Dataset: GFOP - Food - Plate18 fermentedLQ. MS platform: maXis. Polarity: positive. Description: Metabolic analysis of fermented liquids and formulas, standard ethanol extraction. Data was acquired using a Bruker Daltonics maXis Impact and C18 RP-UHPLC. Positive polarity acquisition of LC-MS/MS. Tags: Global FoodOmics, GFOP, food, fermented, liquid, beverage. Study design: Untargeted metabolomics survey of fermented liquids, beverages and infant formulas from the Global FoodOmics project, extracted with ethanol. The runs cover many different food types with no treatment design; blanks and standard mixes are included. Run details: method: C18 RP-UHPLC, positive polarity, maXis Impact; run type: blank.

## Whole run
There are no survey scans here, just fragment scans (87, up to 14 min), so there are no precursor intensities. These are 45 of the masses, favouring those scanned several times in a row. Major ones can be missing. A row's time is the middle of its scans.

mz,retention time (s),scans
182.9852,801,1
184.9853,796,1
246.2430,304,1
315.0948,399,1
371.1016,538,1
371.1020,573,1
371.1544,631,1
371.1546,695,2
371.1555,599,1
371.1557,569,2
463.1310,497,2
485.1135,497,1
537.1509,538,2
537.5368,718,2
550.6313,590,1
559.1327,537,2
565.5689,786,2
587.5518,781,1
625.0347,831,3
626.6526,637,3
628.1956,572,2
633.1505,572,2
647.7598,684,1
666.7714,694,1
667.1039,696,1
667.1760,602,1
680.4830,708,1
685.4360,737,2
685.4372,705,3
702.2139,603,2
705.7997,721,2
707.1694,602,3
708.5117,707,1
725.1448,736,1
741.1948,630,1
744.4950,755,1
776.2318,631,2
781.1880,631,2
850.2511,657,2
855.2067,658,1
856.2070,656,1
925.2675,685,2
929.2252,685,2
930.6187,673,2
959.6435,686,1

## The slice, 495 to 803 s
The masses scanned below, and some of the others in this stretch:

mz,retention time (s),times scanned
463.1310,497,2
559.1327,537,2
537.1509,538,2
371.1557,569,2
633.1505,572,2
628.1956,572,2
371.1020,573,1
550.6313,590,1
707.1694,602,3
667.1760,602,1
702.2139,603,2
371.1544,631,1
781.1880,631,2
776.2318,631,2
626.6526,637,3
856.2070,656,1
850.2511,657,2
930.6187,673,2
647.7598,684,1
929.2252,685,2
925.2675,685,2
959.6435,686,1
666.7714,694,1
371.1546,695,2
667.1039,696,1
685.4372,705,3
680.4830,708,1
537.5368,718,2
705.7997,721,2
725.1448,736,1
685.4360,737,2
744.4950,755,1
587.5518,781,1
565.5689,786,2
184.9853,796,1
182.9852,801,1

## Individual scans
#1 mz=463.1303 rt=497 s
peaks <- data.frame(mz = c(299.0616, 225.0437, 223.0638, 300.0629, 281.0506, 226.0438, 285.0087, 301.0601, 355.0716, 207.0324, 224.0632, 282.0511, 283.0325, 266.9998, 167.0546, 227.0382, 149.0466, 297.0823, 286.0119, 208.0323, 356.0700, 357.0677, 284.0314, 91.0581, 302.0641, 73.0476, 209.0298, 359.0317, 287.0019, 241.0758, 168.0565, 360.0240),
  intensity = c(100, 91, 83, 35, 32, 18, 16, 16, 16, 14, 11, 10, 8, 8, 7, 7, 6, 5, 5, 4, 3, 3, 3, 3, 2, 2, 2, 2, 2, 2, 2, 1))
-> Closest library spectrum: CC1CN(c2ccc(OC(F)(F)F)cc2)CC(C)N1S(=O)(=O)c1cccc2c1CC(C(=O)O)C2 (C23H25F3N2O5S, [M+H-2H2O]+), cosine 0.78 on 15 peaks; too weak to name it.

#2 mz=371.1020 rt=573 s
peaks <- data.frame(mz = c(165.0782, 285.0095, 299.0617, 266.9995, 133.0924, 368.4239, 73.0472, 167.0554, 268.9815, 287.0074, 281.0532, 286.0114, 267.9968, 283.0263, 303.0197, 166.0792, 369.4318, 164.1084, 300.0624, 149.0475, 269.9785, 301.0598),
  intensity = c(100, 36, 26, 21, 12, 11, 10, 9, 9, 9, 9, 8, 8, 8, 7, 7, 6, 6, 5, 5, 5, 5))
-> Reads as siloxane background ion.

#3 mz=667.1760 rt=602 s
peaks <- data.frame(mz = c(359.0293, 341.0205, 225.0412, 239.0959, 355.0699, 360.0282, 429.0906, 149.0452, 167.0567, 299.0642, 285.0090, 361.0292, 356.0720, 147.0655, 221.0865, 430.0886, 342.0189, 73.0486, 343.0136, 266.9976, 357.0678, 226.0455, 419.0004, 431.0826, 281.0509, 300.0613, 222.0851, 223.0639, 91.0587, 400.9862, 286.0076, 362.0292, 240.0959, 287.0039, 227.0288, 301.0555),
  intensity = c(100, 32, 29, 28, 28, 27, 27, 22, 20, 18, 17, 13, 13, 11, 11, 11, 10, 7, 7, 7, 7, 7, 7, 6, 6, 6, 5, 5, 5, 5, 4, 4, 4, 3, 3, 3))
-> Reads as siloxane background ion.

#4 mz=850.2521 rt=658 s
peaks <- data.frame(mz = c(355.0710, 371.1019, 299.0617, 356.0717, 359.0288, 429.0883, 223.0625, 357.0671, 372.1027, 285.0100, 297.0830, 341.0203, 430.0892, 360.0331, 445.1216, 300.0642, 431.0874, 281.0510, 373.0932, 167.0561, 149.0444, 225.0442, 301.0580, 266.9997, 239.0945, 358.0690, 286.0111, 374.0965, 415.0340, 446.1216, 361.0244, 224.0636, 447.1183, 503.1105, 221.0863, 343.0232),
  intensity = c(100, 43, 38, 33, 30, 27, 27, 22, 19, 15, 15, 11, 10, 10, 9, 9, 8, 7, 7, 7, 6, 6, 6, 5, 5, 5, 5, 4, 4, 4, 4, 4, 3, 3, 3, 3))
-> Reads as siloxane background ion.

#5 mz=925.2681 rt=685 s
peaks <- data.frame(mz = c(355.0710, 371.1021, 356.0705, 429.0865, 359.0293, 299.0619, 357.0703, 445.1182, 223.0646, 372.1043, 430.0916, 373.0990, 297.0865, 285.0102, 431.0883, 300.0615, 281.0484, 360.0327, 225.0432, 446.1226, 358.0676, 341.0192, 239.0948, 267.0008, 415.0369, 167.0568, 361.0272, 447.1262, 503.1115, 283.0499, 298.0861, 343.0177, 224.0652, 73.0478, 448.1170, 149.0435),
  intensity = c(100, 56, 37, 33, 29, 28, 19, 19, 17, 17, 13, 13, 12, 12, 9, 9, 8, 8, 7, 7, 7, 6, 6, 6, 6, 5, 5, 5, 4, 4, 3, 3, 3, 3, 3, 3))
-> Reads as siloxane background ion.

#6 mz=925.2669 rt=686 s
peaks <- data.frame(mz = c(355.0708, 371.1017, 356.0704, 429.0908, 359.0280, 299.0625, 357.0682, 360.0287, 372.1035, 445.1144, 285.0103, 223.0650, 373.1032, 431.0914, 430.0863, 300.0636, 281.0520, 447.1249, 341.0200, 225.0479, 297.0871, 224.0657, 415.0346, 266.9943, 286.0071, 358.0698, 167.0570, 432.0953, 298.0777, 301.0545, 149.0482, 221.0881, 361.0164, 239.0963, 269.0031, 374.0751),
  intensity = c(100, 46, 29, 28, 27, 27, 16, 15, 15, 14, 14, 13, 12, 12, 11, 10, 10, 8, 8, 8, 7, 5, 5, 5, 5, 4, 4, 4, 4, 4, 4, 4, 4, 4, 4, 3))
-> Reads as siloxane background ion.

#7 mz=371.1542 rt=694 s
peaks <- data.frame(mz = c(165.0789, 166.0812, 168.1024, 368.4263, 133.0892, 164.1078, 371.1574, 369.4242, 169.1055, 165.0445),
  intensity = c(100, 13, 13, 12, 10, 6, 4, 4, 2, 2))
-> Formula candidates: C19H23N4O2S+ 0.33.

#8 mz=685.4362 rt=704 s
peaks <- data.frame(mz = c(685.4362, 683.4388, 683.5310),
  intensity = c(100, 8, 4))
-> Tentative composition C42H63NaO4P+. Another ion of the same compound would help confirm this.

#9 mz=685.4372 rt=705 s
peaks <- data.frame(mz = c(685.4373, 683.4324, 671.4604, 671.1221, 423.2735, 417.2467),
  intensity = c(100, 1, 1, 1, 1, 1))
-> Tentative composition C42H63NaO4P+. Another ion of the same compound would help confirm this.

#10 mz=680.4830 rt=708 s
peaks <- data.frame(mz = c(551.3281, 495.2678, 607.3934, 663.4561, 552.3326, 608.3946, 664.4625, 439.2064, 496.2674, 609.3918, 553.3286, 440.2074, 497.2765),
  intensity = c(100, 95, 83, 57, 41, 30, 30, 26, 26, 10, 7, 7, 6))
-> Likely Tris(2,4-di-tert-butylphenyl)phosphate, CC(C)(C)c1ccc(OP(=O)(Oc2ccc(C(C)(C)C)cc2C(C)(C)C)Oc2ccc(C(C)(C)C)cc2C(C)(C)C)c(C(C)(C)C)c1 (C42H63O4P, [M+NH4]+). Likely class: Organic phosphoric acids and derivatives.
Peak assignments:
495.2678 C30H40O4P+
551.3281 C34H48O4P+
607.3934 C38H56O4P+ (loss of C4H11N)
663.4561 C42H64O4P+ (loss of NH3)
664.4625 C42H65O4P+•
Chance of each structure for C42H63O4P [M+NH4]+:
Tris(2,4-di-tert-butylphenyl)phosphate, CC(C)(C)c1ccc(OP(=O)(Oc2ccc(C(C)(C)C)cc2C(C)(C)C)Oc2ccc(C(C)(C)C)cc2C(C)(C)C)c(C(C)(C)C)c1 0.80
other 0.20

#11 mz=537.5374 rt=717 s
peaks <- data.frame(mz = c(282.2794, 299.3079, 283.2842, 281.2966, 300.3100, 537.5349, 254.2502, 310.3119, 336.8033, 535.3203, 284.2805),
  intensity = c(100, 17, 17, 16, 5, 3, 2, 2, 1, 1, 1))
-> Tentatively N-[2-(hexadecanoylamino)ethyl]hexadecanamide, CCCCCCCCCCCCCCCC(=O)NCCNC(=O)CCCCCCCCCCCCCCC or a related isomer (C34H68N2O2, [M+H]+). Likely class: Fatty Acyls.
Peak assignments:
281.2966 C18H37N2+
282.2794 C18H36NO+
537.5349 C34H69N2O2+ (precursor)

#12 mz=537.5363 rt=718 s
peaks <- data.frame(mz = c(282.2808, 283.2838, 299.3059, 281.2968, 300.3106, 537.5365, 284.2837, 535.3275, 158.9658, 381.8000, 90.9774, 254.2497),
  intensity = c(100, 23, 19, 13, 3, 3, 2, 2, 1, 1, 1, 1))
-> Tentatively N-[2-(hexadecanoylamino)ethyl]hexadecanamide, CCCCCCCCCCCCCCCC(=O)NCCNC(=O)CCCCCCCCCCCCCCC or a related isomer (C34H68N2O2, [M+H]+). Likely class: Fatty Acyls.
Peak assignments:
281.2968 C18H37N2+
282.2808 C18H36NO+
299.3059 C18H39N2O+
537.5365 C34H69N2O2+ (precursor)

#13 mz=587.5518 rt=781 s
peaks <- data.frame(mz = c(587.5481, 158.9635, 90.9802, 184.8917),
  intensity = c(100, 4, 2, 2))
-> Tentative composition C36H72N2NaO2+. Another ion of the same compound would help confirm this.

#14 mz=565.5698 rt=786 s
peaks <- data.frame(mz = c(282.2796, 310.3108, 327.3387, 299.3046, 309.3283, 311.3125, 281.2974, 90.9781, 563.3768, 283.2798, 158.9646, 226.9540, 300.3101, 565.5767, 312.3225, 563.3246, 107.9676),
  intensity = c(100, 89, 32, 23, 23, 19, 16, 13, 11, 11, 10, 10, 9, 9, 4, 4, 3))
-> Likely N-[2-(hexadecanoylamino)ethyl]octadecanamide, CCCCCCCCCCCCCCCCCC(=O)NCCNC(=O)CCCCCCCCCCCCCCC or a close isomer (C36H72N2O2, [M+H]+). Likely class: Fatty Acyls.
Peak assignments:
282.2796 C18H36NO+
299.3046 C18H39N2O+
309.3283 C20H41N2+
310.3108 C20H40NO+
327.3387 C20H43N2O+

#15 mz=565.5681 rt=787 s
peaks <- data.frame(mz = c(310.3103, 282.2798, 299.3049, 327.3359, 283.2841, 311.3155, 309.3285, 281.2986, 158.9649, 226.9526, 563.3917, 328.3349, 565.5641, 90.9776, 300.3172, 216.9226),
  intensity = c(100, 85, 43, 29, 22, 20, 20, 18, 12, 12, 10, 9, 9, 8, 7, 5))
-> Likely N-[2-(hexadecanoylamino)ethyl]octadecanamide, CCCCCCCCCCCCCCCCCC(=O)NCCNC(=O)CCCCCCCCCCCCCCC or a close isomer (C36H72N2O2, [M+H]+). Likely class: Fatty Acyls.
Peak assignments:
282.2798 C18H36NO+
299.3049 C18H39N2O+
309.3285 C20H41N2+
310.3103 C20H40NO+
327.3359 C20H43N2O+
565.5641 C36H73N2O2+ (precursor)

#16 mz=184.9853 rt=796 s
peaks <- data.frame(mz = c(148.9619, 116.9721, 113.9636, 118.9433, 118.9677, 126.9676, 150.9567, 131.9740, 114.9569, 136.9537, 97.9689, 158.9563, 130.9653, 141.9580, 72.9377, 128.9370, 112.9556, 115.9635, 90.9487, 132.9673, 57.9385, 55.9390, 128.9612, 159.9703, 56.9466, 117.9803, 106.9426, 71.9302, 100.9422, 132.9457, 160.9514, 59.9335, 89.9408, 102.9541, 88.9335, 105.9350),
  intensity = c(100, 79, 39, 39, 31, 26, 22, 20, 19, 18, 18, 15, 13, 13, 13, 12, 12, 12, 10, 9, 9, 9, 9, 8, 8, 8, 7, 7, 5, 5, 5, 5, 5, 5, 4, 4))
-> Reads as inorganic or metal-containing ion.

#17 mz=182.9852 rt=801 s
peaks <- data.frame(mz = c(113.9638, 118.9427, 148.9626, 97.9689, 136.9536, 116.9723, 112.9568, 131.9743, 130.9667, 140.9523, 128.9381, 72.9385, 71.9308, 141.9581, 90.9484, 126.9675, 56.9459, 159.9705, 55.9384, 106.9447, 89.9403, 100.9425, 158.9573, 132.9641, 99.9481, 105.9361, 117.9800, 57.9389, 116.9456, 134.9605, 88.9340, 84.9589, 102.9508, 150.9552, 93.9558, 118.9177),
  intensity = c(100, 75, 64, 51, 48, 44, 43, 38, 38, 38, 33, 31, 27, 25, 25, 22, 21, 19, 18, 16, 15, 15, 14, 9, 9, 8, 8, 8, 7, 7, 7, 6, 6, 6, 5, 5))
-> Reads as inorganic or metal-containing ion.

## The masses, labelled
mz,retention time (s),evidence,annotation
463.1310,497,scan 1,no label
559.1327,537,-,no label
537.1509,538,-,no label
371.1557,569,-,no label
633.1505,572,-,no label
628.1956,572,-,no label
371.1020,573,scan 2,probably a siloxane background ion
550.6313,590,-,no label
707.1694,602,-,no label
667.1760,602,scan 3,probably a siloxane background ion
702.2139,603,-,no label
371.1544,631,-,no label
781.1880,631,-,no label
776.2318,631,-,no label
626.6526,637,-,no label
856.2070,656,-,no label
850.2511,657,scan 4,probably a siloxane background ion
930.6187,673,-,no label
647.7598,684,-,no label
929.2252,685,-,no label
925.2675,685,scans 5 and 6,probably a siloxane background ion
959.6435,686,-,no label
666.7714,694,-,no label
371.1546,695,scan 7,no label
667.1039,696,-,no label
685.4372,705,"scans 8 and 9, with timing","probably [M+Na]+ of the molecule that gives 680.4830 (likely Tris(2,4-di-tert-butylphenyl)phosphate), usually a lab contaminant"
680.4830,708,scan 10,"likely Tris(2,4-di-tert-butylphenyl)phosphate, C42H63O4P [M+NH4]+, usually a lab contaminant"
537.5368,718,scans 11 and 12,"tentatively N-[2-(hexadecanoylamino)ethyl]hexadecanamide or an isomer, C34H68N2O2 [M+H]+, usually a lab contaminant"
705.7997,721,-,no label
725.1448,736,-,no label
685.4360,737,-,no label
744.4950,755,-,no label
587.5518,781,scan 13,tentatively C36H72N2NaO2+
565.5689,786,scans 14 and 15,"likely N-[2-(hexadecanoylamino)ethyl]octadecanamide or an isomer, C36H72N2O2 [M+H]+, usually a lab contaminant"
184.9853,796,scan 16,probably an inorganic or metal-containing ion
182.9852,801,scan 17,probably an inorganic or metal-containing ion

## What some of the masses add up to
- At 708 s, 2 masses probably come from one molecule, likely Tris(2,4-di-tert-butylphenyl)phosphate (C42H63O4P), usually a lab contaminant: 680.4830 [M+NH4]+ and 685.4372 [M+Na]+.